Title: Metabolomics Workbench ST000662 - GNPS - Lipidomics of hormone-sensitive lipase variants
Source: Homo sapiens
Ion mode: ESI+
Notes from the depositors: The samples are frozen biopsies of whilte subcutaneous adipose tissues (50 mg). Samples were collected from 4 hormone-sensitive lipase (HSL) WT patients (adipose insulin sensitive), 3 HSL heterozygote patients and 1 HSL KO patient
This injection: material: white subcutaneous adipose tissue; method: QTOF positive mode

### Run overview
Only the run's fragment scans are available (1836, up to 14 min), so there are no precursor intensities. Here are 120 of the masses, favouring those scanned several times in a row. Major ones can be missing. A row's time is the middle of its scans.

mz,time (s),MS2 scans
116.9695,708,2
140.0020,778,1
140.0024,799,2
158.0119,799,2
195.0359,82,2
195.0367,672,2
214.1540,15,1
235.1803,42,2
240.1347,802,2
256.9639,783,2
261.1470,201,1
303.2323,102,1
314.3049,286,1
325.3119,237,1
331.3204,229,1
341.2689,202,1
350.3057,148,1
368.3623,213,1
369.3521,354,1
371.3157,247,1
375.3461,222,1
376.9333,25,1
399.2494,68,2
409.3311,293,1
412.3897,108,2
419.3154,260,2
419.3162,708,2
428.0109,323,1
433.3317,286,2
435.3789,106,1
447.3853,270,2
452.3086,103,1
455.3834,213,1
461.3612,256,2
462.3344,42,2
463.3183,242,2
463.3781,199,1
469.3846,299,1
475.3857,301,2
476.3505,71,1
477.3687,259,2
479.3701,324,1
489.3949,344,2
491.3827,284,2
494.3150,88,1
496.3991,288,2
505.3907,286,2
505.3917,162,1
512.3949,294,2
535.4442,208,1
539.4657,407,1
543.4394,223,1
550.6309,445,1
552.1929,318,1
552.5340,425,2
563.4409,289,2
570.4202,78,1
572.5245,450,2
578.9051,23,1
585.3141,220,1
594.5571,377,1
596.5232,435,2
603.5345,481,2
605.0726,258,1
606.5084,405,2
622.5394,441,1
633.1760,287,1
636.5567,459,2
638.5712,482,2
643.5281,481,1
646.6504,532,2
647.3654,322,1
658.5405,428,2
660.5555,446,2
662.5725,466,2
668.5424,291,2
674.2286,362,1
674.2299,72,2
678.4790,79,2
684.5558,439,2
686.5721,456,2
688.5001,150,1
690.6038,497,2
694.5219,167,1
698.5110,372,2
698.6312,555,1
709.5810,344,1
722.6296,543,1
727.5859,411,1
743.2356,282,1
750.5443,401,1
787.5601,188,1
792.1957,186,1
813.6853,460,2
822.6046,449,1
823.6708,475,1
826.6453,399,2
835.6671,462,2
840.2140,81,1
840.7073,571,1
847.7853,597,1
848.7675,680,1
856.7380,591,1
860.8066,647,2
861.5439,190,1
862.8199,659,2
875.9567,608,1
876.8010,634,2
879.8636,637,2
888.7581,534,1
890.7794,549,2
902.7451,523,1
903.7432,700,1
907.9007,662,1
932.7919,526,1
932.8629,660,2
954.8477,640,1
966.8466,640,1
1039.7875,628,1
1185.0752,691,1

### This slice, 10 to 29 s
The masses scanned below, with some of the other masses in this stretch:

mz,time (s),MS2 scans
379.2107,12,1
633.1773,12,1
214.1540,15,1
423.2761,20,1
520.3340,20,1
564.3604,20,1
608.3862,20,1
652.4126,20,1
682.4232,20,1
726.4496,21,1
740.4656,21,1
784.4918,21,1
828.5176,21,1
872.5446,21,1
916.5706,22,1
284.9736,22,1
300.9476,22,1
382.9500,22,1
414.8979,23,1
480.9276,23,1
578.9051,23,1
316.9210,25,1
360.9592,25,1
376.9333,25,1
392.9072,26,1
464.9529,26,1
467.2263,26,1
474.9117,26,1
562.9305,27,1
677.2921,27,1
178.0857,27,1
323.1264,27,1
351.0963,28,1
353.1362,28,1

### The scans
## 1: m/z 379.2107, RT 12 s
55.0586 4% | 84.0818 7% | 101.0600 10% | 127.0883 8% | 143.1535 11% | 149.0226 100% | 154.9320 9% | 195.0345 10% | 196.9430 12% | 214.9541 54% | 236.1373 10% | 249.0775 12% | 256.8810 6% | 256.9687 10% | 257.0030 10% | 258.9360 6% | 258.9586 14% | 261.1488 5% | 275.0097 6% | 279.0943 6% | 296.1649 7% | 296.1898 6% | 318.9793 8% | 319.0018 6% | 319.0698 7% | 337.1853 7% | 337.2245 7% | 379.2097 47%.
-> By mass alone: 101.0600 C5H9O2+, 84.0818 C5H10N+.

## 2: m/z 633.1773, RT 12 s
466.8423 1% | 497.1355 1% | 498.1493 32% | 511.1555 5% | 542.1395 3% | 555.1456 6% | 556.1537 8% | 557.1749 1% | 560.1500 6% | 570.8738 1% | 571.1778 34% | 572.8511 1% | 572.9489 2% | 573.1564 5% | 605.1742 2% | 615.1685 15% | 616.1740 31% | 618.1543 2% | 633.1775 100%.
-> Precursor loses H2O to 615.1685, C2H4O2 to 573.1564. Tentative formulas, best first: C25H33N2O17+ 0.45.

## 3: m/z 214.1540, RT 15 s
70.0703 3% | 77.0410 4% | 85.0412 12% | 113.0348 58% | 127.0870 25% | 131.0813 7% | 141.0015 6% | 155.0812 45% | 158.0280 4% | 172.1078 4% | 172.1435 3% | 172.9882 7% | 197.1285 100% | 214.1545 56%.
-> Best ion formula, uncertain: C10H20N3O2+.
Assigned peaks: 113.0348 C4H5N2O2+; 127.0870 C6H11N2O+ (C4H9NO lost); 131.0813 C5H11N2O2+ (C5H9N lost); 155.0812 C7H11N2O2+ (C3H9N lost); 197.1285 C10H17N2O2+ (NH3 lost); 214.1545 C10H20N3O2+ precursor

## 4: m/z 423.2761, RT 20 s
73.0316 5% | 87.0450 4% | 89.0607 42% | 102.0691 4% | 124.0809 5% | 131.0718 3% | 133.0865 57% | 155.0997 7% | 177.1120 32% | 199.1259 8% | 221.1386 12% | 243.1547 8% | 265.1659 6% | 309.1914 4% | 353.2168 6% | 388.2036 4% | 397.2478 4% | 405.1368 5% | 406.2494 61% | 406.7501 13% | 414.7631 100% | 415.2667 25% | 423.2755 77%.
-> Precursor loses NH3 to 406.2494. By mass alone: 133.0865 C6H13O3+, 89.0607 C4H9O2+.

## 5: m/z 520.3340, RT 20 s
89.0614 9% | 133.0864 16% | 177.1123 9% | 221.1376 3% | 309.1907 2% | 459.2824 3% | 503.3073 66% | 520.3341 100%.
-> [M+NH4]+ of C22H46O12, probably undecaethylene glycol, OCCOCCOCCOCCOCCOCCOCCOCCOCCOCCOCCO. Likely class: Organooxygen compounds.
Structure candidates for C22H46O12 [M+NH4]+, most likely first: undecaethylene glycol, OCCOCCOCCOCCOCCOCCOCCOCCOCCOCCOCCO (0.85); other (0.15)
Assigned peaks: 133.0864 C6H13O3+; 177.1123 C8H17O4+; 221.1376 C10H21O5+; 459.2824 C20H43O11+ (C2H7NO lost); 503.3073 C22H47O12+ (NH3 lost); 520.3341 C22H50NO12+ precursor

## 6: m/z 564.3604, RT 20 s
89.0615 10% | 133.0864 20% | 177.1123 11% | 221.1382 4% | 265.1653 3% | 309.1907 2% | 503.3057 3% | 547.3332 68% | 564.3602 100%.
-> [M+NH4]+ of C24H50O13, probably dodecaethylene glycol, OCCOCCOCCOCCOCCOCCOCCOCCOCCOCCOCCOCCO.
Structure candidates for C24H50O13 [M+NH4]+, most likely first: dodecaethylene glycol, OCCOCCOCCOCCOCCOCCOCCOCCOCCOCCOCCOCCO (0.80); other (0.20)
Assigned peaks: 133.0864 C6H13O3+; 177.1123 C8H17O4+; 221.1382 C10H21O5+; 503.3057 C22H47O12+ (C2H7NO lost); 547.3332 C24H51O13+ (NH3 lost); 564.3602 C24H54NO13+ precursor

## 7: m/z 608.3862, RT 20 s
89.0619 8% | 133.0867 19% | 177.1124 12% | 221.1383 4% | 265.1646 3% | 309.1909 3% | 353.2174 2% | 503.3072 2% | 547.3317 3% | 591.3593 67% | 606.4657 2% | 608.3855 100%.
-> [M+NH4]+ of C26H54O14, probably HO-PEG13-OH, OCCOCCOCCOCCOCCOCCOCCOCCOCCOCCOCCOCCOCCO. Likely class: Organooxygen compounds.
Structure candidates for C26H54O14 [M+NH4]+, most likely first: HO-PEG13-OH, OCCOCCOCCOCCOCCOCCOCCOCCOCCOCCOCCOCCOCCO (0.84); other (0.16)
Assigned peaks: 133.0867 C6H13O3+; 177.1124 C8H17O4+; 221.1383 C10H21O5+; 265.1646 C12H25O6+; 309.1909 C14H29O7+; 547.3317 C24H51O13+ (C2H7NO lost); 591.3593 C26H55O14+ (NH3 lost); 608.3855 C26H58NO14+ precursor

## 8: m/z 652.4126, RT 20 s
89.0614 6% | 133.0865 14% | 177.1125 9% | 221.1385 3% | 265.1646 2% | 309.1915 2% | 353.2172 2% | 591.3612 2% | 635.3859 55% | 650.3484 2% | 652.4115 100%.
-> [M+NH4]+ of C28H58O15, probably HO-PEG14-OH, OCCOCCOCCOCCOCCOCCOCCOCCOCCOCCOCCOCCOCCOCCO.
Structure candidates for C28H58O15 [M+NH4]+, most likely first: HO-PEG14-OH, OCCOCCOCCOCCOCCOCCOCCOCCOCCOCCOCCOCCOCCOCCO (0.81); other (0.19)
Assigned peaks: 133.0865 C6H13O3+; 177.1125 C8H17O4+; 221.1385 C10H21O5+; 265.1646 C12H25O6+; 309.1915 C14H29O7+; 591.3612 C26H55O14+ (C2H7NO lost); 635.3859 C28H59O15+ (NH3 lost); 652.4115 C28H62NO15+ precursor

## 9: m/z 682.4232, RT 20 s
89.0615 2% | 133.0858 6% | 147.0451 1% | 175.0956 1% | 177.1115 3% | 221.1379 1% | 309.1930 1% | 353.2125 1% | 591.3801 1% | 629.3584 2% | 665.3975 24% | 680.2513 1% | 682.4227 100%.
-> Ion C29H64NO16+, likely [M+NH4]+ of C29H60O16; structure open.
Structure candidates for C29H60O16 [M+NH4]+, most likely first: OCCOCCOCCOCCOCCOCCOCCOCC(O)COCCOCCOCCOCCOCCOCCO (in silico) (0.11); other (0.89)
Assigned peaks: 133.0858 C6H13O3+; 665.3975 C29H61O16+ (NH3 lost); 682.4227 C29H64NO16+ precursor

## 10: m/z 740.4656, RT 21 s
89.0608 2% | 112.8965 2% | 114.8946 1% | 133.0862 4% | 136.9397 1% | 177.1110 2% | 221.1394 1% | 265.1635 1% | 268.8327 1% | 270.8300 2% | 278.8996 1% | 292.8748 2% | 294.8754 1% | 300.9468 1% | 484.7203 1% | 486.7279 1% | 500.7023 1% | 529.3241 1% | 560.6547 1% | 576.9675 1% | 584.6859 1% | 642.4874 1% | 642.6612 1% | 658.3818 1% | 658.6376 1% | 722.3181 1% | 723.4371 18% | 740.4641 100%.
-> Tentatively HO-PEG16-OH, OCCOCCOCCOCCOCCOCCOCCOCCOCCOCCOCCOCCOCCOCCOCCOCCO or a related isomer (C32H66O17, [M+NH4]+).
Structure candidates for C32H66O17 [M+NH4]+, most likely first: HO-PEG16-OH, OCCOCCOCCOCCOCCOCCOCCOCCOCCOCCOCCOCCOCCOCCOCCOCCO (0.47); other (0.53)
Assigned peaks: 89.0608 C4H9O2+; 133.0862 C6H13O3+; 221.1394 C10H21O5+; 723.4371 C32H67O17+ (NH3 lost); 740.4641 C32H70NO17+ precursor

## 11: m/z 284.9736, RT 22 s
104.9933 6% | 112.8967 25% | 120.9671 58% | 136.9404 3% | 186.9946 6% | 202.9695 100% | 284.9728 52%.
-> Reads as inorganic or metal-containing ion.

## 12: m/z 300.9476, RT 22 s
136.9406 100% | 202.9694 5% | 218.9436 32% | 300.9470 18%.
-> Reads as inorganic or metal-containing ion.

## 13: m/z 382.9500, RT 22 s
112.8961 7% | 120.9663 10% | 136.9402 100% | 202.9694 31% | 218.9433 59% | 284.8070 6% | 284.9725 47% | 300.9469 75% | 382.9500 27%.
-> Reads as inorganic or metal-containing ion.

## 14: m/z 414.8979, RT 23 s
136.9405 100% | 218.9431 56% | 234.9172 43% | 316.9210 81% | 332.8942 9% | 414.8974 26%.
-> Reads as inorganic or metal-containing ion.

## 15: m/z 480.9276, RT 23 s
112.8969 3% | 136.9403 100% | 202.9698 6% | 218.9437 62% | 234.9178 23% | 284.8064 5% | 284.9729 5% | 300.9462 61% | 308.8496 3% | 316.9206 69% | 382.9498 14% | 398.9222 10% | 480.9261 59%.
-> Reads as inorganic or metal-containing ion.

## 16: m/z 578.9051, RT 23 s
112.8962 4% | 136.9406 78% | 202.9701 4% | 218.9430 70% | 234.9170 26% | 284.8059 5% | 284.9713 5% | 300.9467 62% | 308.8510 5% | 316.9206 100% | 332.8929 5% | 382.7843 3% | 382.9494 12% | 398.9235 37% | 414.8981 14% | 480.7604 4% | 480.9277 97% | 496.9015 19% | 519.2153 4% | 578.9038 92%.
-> Reads as inorganic or metal-containing ion.

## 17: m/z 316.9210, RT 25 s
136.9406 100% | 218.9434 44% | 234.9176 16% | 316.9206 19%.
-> Likely salt cluster ion: C4H9O8PNaK2+.

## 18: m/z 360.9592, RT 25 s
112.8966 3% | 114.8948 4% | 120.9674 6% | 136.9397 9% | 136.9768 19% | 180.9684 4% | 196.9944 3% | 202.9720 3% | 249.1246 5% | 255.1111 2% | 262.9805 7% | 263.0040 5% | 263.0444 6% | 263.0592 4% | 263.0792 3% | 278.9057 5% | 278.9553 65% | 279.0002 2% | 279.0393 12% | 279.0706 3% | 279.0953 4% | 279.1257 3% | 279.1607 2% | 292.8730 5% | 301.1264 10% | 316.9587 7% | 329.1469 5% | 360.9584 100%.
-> Reads as inorganic or metal-containing ion.

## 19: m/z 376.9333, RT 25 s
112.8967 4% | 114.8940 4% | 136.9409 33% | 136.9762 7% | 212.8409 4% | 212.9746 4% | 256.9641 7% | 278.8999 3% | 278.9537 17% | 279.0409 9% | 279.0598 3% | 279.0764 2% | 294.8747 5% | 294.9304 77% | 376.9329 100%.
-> Reads as inorganic or metal-containing ion.

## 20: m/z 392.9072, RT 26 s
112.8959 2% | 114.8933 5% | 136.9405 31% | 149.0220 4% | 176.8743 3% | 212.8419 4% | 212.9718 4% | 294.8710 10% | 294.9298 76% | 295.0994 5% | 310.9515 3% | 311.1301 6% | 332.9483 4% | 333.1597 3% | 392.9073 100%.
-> Reads as inorganic or metal-containing ion.

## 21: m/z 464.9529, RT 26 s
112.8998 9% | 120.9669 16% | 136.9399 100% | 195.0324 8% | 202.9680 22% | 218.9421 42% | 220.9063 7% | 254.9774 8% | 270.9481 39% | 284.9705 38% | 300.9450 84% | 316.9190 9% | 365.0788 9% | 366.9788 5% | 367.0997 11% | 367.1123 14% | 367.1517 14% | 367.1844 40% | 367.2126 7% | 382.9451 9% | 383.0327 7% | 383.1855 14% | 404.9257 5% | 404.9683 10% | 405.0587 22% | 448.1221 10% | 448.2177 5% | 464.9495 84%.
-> Reads as inorganic or metal-containing ion. A better scan would help confirm this.

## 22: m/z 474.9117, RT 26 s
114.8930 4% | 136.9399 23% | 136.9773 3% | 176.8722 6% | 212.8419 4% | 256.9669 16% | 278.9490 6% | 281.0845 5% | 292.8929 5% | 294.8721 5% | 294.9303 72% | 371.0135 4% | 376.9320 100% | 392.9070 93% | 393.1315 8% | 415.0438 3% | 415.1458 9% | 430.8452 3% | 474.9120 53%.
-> Reads as inorganic or metal-containing ion.

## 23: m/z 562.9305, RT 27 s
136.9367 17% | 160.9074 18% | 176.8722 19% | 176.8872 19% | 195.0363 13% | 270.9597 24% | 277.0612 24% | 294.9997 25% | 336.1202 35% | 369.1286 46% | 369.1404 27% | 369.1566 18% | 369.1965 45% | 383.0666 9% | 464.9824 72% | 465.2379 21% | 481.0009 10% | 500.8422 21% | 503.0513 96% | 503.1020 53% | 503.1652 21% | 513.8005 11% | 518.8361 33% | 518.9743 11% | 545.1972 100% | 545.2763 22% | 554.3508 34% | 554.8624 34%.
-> Reads as inorganic or metal-containing ion. A better scan would help confirm this.

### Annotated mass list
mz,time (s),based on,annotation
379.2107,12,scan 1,unassigned
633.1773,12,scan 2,unassigned
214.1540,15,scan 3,tentatively C10H20N3O2+
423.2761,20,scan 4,unassigned
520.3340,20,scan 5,"likely undecaethylene glycol, C22H46O12 [M+NH4]+, usually a lab contaminant"
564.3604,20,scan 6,"likely dodecaethylene glycol, C24H50O13 [M+NH4]+, usually a lab contaminant"
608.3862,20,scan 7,"likely HO-PEG13-OH, C26H54O14 [M+NH4]+, usually a lab contaminant"
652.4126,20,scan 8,"likely HO-PEG14-OH, C28H58O15 [M+NH4]+, usually a lab contaminant"
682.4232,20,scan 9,probably C29H60O16 [M+NH4]+
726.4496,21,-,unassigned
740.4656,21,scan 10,"tentatively HO-PEG16-OH or an isomer, C32H66O17 [M+NH4]+, usually a lab contaminant"
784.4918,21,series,"likely an ethoxylated polymer, in a series 44.026 Da apart in neutral mass"
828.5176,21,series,"likely an ethoxylated polymer, in a series 44.026 Da apart in neutral mass"
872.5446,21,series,"likely an ethoxylated polymer, in a series 44.026 Da apart in neutral mass"
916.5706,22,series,"likely an ethoxylated polymer, in a series 44.026 Da apart in neutral mass"
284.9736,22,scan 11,probably an inorganic or metal-containing ion
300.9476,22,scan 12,probably an inorganic or metal-containing ion
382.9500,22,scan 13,probably an inorganic or metal-containing ion
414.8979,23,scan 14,probably an inorganic or metal-containing ion
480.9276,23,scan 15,probably an inorganic or metal-containing ion
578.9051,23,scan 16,probably an inorganic or metal-containing ion
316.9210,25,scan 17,probably a salt cluster ion
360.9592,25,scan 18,probably an inorganic or metal-containing ion
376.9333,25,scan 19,probably an inorganic or metal-containing ion
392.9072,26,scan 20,probably an inorganic or metal-containing ion
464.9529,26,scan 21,probably an inorganic or metal-containing ion
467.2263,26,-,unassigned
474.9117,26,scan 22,probably an inorganic or metal-containing ion
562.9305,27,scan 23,probably an inorganic or metal-containing ion
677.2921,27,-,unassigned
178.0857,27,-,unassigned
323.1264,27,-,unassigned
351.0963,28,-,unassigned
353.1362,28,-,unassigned